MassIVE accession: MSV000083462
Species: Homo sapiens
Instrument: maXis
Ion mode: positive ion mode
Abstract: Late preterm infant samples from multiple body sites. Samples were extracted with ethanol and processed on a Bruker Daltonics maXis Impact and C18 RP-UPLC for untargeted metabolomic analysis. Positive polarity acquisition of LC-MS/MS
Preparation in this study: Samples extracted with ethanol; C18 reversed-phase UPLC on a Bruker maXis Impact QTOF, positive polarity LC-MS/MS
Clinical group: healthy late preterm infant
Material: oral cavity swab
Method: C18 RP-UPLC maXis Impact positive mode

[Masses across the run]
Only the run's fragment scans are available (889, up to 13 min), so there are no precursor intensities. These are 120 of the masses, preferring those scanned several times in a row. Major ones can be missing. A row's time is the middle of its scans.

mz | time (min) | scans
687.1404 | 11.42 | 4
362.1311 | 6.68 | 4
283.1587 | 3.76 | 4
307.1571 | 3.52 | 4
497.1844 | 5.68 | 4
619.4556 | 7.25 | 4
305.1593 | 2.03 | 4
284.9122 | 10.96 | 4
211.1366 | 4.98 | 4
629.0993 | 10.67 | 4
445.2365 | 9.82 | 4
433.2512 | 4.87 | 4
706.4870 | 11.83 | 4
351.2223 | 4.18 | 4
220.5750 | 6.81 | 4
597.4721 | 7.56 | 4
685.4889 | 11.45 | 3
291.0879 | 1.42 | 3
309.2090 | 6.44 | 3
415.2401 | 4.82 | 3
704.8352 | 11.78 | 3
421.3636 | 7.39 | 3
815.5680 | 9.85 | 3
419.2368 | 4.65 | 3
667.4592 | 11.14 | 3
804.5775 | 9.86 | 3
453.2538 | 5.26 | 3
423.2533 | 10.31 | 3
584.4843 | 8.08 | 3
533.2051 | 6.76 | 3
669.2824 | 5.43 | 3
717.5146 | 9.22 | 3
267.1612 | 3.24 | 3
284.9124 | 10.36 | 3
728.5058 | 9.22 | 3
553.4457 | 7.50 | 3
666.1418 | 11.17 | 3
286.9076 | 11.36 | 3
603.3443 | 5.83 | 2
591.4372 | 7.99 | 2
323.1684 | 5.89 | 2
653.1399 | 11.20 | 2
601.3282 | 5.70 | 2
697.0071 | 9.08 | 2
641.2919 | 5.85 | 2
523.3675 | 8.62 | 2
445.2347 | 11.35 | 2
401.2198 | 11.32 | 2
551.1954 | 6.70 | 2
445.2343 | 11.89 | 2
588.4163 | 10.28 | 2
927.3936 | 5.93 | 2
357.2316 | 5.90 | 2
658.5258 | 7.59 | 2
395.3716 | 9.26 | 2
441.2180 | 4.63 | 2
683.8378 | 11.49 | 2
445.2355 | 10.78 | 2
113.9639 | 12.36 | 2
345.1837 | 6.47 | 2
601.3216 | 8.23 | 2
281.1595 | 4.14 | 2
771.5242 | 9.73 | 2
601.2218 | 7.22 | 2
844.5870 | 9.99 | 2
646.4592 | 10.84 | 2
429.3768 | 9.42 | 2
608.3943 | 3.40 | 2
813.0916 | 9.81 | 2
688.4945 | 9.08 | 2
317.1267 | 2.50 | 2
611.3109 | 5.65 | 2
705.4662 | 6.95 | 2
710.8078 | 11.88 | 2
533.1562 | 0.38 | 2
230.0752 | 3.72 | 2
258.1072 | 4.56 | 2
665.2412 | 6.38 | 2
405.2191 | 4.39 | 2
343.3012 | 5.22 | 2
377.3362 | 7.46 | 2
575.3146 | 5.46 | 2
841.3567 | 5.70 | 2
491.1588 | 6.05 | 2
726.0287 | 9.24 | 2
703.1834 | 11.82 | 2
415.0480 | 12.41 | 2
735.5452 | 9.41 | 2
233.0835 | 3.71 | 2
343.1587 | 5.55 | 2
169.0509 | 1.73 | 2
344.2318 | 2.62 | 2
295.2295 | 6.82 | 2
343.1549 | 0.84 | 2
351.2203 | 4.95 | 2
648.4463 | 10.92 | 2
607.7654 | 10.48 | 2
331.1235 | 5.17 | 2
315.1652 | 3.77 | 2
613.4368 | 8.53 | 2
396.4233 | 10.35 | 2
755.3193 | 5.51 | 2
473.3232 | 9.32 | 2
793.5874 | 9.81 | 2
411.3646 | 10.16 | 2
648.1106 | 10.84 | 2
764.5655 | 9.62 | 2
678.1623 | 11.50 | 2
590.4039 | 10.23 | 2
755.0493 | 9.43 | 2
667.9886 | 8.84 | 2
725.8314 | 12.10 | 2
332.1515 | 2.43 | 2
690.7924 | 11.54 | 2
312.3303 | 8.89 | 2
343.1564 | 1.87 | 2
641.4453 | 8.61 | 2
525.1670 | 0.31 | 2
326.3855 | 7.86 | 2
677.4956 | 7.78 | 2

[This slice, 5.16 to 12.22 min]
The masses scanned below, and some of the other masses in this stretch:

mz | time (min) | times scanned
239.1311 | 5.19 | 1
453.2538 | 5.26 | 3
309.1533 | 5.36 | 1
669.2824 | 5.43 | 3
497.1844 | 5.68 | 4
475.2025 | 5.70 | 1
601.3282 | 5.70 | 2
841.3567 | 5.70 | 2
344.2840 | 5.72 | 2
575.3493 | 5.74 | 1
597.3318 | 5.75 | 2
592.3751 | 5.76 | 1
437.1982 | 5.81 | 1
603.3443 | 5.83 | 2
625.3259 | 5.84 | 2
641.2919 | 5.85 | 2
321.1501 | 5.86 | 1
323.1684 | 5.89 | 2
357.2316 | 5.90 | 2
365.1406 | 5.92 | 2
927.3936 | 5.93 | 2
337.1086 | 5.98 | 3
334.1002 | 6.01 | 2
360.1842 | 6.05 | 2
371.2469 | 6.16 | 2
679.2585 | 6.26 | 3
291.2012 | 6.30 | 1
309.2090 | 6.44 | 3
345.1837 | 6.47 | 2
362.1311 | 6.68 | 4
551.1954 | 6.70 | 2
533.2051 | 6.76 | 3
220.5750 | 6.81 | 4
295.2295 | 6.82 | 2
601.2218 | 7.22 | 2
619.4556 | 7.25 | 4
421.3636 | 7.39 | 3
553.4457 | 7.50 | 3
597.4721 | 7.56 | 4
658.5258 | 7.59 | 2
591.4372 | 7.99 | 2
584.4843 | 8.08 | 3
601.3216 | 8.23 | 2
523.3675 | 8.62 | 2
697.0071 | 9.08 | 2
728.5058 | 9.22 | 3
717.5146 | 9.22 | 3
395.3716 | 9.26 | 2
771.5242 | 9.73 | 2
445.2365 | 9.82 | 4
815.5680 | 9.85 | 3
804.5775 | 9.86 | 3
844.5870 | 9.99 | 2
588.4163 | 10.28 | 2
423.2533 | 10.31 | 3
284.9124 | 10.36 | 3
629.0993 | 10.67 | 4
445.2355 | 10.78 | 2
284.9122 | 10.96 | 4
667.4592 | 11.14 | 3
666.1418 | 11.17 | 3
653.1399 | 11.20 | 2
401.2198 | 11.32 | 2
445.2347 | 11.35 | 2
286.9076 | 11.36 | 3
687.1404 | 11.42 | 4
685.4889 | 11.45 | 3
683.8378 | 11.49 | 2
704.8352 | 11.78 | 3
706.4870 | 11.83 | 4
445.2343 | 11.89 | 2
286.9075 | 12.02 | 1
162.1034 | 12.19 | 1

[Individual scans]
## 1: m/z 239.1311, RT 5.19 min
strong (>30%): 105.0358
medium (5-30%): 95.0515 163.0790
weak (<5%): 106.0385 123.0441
Ranked ion formulas (unconfirmed): C10H23O4S+ 0.16. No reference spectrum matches.

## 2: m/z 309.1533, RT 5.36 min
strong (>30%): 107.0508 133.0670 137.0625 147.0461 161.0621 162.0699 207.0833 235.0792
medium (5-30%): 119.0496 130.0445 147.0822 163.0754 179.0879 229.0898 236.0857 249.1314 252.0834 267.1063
Neutral losses: C3H6 to 267.1063, C2H4O2 to 249.1314. Ranked ion formulas (unconfirmed): C17H25O3S+ 0.49. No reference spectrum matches.

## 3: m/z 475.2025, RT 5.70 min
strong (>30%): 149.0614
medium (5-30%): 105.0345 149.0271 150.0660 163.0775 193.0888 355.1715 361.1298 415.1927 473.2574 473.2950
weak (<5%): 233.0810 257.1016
Tentative composition C25H31O9+. This ion alone may not settle the call. Confidence 0.72.
Peak formulas, by exact mass: 361.1298 C19H21O7+ (C6H10O2 lost); 355.1715 C18H27O7+ (C7H4O2 lost); 257.1016 C12H17O6+; 233.0810 C13H13O4+; 163.0775 C10H11O2+; 149.0614 C9H9O2+; 105.0345 C7H5O+

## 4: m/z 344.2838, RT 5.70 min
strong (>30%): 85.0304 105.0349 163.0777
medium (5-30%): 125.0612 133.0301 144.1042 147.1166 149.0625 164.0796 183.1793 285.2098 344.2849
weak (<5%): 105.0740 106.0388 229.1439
Tentative composition C19H38NO4+. A better scan would help confirm this. Confidence 0.82.
Peak formulas, by exact mass: 285.2098 C16H29O4+ (C3H9N lost); 229.1439 C12H21O4+ (C7H17N lost); 147.1166 C11H15+; 125.0612 C7H9O2+; 105.0349 C7H5O+; 85.0304 C4H5O2+

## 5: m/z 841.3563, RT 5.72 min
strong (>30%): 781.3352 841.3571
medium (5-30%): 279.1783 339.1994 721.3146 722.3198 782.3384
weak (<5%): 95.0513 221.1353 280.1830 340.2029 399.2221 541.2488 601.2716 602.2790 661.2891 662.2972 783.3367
Neutral losses: C2H4O2 to 781.3352, C6H12O6 to 661.2891. No formula scored well. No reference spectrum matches.

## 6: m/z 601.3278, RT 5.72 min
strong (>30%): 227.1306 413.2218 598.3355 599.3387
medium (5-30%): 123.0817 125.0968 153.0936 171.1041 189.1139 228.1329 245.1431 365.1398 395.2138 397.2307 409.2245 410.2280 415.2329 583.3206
Tentative composition C30H49O12+. A better scan would help confirm this.

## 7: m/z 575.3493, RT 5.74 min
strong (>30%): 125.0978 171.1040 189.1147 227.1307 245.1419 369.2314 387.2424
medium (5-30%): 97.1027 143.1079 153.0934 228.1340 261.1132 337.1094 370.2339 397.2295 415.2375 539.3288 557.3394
Tentative composition C29H51O11+.
Peak formulas, by exact mass: 557.3394 C29H49O10+ (H2O lost); 539.3288 C29H47O9+ (2 H2O lost); 415.2375 C21H35O8+ (C8H16O3 lost); 387.2424 C20H35O7+ (C9H16O4 lost); 369.2314 C20H33O6+; 261.1132 C15H17O4+; 227.1307 C12H19O4+; 189.1147 C9H17O4+; 143.1079 C8H15O2+; 125.0978 C8H13O+; 97.1027 C7H13+

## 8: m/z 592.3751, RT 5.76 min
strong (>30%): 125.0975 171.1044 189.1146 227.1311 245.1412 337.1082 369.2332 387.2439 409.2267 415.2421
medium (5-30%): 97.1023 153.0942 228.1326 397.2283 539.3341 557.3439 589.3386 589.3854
Tentative composition C29H54NO11+. A better scan would help confirm this. Confidence 0.88.
Peak formulas, by exact mass: 125.0975 C8H13O+; 97.1023 C7H13+

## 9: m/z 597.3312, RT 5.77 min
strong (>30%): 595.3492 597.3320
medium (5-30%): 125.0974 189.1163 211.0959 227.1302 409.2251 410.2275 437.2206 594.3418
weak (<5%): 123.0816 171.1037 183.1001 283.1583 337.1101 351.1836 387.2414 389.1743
Composition C29H50NaO11+; not identified further. A better scan would help confirm this. Confidence 0.95.
Peak formulas, by exact mass: 597.3320 C29H50NaO11+ precursor; 437.2206 C21H34NaO8+ (C8H16O3 lost); 389.1743 C16H30NaO9+; 387.2414 C20H35O7+; 351.1836 C19H27O6+; 227.1302 C12H19O4+; 171.1037 C9H15O3+; 125.0974 C8H13O+; 123.0816 C8H11O+

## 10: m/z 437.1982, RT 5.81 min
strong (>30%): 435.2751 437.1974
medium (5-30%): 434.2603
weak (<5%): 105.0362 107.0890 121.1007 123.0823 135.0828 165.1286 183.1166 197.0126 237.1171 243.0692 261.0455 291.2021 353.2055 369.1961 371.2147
Tentative composition C24H30NaO6+. A better scan would help confirm this.

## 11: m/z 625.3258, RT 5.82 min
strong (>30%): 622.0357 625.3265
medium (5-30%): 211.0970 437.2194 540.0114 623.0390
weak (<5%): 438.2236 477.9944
Tentative composition C30H50NaO12+. A better scan would help confirm this. Some main peaks are unassigned, so the spectrum may be mixed.

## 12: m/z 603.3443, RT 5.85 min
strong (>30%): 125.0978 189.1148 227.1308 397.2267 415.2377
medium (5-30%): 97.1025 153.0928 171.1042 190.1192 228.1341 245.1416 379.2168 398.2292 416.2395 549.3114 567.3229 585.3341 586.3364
Tentative composition C30H51O12+.
Peak formulas, by exact mass: 585.3341 C30H49O11+ (H2O lost); 567.3229 C30H47O10+ (2 H2O lost); 549.3114 C30H45O9+ (3 H2O lost); 415.2377 C21H35O8+ (C9H16O4 lost); 397.2267 C21H33O7+; 245.1416 C12H21O5+; 227.1308 C12H19O4+; 153.0928 C9H13O2+; 125.0978 C8H13O+; 97.1025 C7H13+

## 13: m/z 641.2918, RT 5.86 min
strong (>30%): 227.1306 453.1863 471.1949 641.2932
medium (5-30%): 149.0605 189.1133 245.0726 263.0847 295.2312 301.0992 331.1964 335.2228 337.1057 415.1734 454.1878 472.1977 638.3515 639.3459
Tentative composition C30H50KO12+.
Peak formulas, by exact mass: 641.2932 C30H50KO12+ precursor; 471.1949 C21H36KO9+ (C9H14O3 lost); 453.1863 C21H34KO8+ (C9H16O4 lost); 415.1734 C18H32KO8+; 335.2228 C20H31O4+; 245.0726 C16H14K+; 227.1306 C12H19O4+; 189.1133 C9H17O4+; 149.0605 C9H9O2+

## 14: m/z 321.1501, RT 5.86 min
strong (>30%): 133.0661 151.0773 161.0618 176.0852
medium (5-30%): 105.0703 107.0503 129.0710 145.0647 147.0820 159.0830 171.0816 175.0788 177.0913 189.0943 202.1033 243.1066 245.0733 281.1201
Reads as calcium adduct ion (CaC12H27NO6+). Confidence 0.53.

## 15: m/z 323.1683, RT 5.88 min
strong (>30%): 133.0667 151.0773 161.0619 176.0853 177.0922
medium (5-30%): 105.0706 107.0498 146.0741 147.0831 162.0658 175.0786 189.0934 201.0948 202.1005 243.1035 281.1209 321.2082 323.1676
Tentative composition C21H23O3+. A better scan would help confirm this. Confidence 0.73.
Peak formulas, by exact mass: 323.1676 C21H23O3+ precursor; 281.1209 C18H17O3+ (C3H6 lost); 243.1035 C15H15O3+ (C6H8 lost); 189.0934 C12H13O2+ (C9H10O lost); 177.0922 C11H13O2+ (C10H10O lost); 161.0619 C10H9O2+ (C11H14O lost); 151.0773 C9H11O2+ (C12H12O lost); 133.0667 C9H9O+ (C12H14O2 lost); 107.0498 C7H7O+; 105.0706 C8H9+

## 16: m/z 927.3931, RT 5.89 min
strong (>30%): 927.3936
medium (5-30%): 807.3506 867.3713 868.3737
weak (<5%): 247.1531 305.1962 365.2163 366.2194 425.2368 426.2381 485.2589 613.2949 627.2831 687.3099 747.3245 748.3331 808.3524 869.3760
Neutral losses: C2H4O2 to 867.3713, C6H12O6 to 747.3245. No formula scored well. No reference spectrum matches.

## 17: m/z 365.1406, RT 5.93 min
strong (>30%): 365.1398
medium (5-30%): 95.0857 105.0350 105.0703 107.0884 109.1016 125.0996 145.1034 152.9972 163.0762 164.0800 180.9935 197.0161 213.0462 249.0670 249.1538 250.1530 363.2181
Composition C20H22NaO5+; not identified further. This ion alone may not settle the call.

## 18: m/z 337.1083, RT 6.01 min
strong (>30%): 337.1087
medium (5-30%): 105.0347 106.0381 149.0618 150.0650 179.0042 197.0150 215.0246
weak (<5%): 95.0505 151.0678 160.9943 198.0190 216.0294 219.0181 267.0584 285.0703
[M+Na]+ of C18H18O5, probably Diethylene glycol dibenzoate, O=C(OCCOCCOC(=O)c1ccccc1)c1ccccc1. Confidence 0.88. Class: Benzene and substituted derivatives.
Peak formulas, by exact mass: 337.1087 C18H18NaO5+ precursor; 149.0618 C9H9O2+ (C9H9NaO3 lost); 105.0347 C7H5O+ benzoyl; 95.0505 C6H7O+
Possible structures for C18H18O5 [M+Na]+ (probability): 88% Diethylene glycol dibenzoate, O=C(OCCOCCOC(=O)c1ccccc1)c1ccccc1; 12% other

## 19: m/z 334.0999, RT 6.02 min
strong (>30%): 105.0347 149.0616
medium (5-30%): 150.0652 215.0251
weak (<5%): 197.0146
No formula scored well. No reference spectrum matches.

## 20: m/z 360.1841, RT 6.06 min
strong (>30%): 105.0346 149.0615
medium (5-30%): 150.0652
Tentative composition C20H26NO5+. Confidence 0.53.
Peak formulas, by exact mass: 149.0615 C9H9O2+; 105.0346 C7H5O+

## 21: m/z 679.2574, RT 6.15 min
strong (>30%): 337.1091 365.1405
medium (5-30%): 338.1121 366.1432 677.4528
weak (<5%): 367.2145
Ranked ion formulas (unconfirmed): C33H43O15+ 0.29. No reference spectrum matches.

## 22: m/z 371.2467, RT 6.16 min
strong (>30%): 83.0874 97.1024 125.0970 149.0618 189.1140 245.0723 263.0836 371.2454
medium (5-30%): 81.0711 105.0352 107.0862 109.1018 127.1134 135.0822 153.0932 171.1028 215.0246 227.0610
Low-mass fragments fit 97.1024 C7H13+, 83.0874 C6H11+, 81.0711 C6H9+. No formula scored well. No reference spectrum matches.

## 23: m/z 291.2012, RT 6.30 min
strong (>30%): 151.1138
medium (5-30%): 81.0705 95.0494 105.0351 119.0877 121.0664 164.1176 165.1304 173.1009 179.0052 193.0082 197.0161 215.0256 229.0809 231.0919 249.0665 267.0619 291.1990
Ranked ion formulas (unconfirmed): C15H31O3S+ 0.09. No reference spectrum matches.

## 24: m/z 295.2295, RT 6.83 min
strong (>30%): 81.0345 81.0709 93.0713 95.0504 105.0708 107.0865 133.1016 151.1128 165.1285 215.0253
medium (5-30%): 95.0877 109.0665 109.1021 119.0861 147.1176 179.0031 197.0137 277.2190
A weak lead: FA 18:3;O, C18H30O3, [M+H]+. Confidence 0.69.
Peak formulas, by exact mass: 277.2190 C18H29O2+ (H2O lost); 165.1285 C11H17O+ (C7H14O2 lost); 151.1128 C10H15O+ (C8H16O2 lost); 147.1176 C11H15+ (C7H16O3 lost); 133.1016 C10H13+ (C8H18O3 lost); 119.0861 C9H11+ (C9H20O3 lost); 109.1021 C8H13+ (C10H18O3 lost); 109.0665 C7H9O+ (C11H22O2 lost); 107.0865 C8H11+ (C10H20O3 lost); 105.0708 C8H9+ (C10H22O3 lost); 95.0504 C6H7O+; 93.0713 C7H9+; 81.0709 C6H9+; 81.0345 C5H5O+

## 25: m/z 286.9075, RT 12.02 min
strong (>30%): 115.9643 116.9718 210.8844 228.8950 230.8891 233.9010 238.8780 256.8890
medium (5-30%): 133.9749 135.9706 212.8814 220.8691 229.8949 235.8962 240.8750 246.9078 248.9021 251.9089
Reads as inorganic or metal-containing ion. Confidence 0.80.

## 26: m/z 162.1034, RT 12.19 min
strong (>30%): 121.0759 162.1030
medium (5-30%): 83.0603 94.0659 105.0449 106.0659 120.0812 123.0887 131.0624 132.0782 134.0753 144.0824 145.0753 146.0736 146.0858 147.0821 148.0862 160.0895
Tentative composition C9H12N3+. Confidence 0.56.
Peak formulas, by exact mass: 162.1030 C9H12N3+ precursor; 148.0862 C8H10N3+ (CH2 lost); 145.0753 C9H9N2+ (NH3 lost); 131.0624 C8H7N2+ (CH5N lost); 121.0759 C7H9N2+ (C2H3N lost); 120.0812 C8H10N+ (CH2N2 lost); 106.0659 C7H8N+ (C2H4N2 lost); 105.0449 C6H5N2+ (C3H7N lost); 94.0659 C6H8N+ (C3H4N2 lost); 83.0603 C4H7N2+ (C5H5N lost)

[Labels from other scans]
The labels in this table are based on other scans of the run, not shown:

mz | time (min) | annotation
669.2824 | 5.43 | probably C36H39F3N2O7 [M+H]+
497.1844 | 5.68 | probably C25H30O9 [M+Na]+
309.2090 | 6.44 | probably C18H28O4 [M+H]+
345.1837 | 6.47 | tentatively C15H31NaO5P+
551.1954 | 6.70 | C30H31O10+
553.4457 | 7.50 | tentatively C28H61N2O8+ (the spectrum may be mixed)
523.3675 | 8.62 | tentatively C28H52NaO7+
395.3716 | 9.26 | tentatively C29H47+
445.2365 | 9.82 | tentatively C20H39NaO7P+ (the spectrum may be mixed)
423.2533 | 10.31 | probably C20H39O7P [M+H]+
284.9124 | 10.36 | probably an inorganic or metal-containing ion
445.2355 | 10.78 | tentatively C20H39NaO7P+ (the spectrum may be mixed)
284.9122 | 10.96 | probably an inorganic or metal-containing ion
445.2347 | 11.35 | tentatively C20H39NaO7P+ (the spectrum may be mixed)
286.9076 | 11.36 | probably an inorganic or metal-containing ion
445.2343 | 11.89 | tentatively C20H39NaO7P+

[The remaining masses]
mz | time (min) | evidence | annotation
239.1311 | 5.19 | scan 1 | not assigned
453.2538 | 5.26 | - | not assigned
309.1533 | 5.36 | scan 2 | not assigned
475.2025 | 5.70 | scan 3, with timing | probably [M+H]+ of the molecule that gives 497.1844 (C25H30O9)
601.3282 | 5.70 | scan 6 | tentatively C30H49O12+
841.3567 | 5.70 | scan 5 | not assigned
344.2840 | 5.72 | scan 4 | tentatively C19H38NO4+
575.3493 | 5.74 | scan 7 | tentatively C29H51O11+
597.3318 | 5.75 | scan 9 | probably C29H50NaO11+
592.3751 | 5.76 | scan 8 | tentatively C29H54NO11+
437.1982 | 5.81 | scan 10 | tentatively C24H30NaO6+
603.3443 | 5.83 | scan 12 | tentatively C30H51O12+
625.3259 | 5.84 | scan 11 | tentatively C30H50NaO12+ (the spectrum may be mixed)
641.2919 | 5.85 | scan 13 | tentatively C30H50KO12+
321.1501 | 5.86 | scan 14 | probably a calcium adduct ion
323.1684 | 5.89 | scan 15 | tentatively C21H23O3+
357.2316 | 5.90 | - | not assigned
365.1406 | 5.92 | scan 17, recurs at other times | probably C20H22NaO5+ (perhaps background, or a peak's tail)
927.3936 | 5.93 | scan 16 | not assigned
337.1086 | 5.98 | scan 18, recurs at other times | likely Diethylene glycol dibenzoate, C18H18O5 [M+Na]+, usually a lab contaminant (perhaps background, or a peak's tail)
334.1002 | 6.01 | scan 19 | not assigned
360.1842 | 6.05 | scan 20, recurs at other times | tentatively C20H26NO5+ (perhaps background, or a peak's tail)
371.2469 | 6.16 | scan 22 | not assigned
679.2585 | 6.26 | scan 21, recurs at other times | not assigned (perhaps background, or a peak's tail)
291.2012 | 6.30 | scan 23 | not assigned
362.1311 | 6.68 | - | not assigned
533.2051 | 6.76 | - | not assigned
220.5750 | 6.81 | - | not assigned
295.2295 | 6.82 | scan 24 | tentatively FA 18:3;O, C18H30O3 [M+H]+
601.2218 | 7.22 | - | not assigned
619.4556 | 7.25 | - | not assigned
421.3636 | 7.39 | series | probably a PEG-type polymer or detergent, one of a series 44.026 Da apart in neutral mass
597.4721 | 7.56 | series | probably a PEG-type polymer or detergent, one of a series 44.026 Da apart in neutral mass
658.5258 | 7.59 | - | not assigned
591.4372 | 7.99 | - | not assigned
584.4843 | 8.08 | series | probably a PEG-type polymer or detergent, one of a series 44.026 Da apart in neutral mass
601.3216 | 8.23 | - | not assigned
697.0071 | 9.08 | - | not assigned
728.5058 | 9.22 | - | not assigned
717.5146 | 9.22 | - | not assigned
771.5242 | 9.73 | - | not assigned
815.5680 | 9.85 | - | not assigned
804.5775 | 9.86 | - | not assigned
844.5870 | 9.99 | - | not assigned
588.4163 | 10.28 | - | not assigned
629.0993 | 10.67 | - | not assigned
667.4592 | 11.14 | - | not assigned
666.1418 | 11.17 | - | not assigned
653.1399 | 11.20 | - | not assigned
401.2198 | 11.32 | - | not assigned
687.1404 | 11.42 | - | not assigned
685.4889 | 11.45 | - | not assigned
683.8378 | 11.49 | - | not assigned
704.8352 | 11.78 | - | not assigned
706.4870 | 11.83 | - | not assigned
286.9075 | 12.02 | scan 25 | probably an inorganic or metal-containing ion
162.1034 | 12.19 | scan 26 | tentatively C9H12N3+

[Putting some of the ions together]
- At 5.68 min, 2 masses probably come from one molecule, C25H30O9: 497.1844 [M+Na]+ and 475.2025 [M+H]+.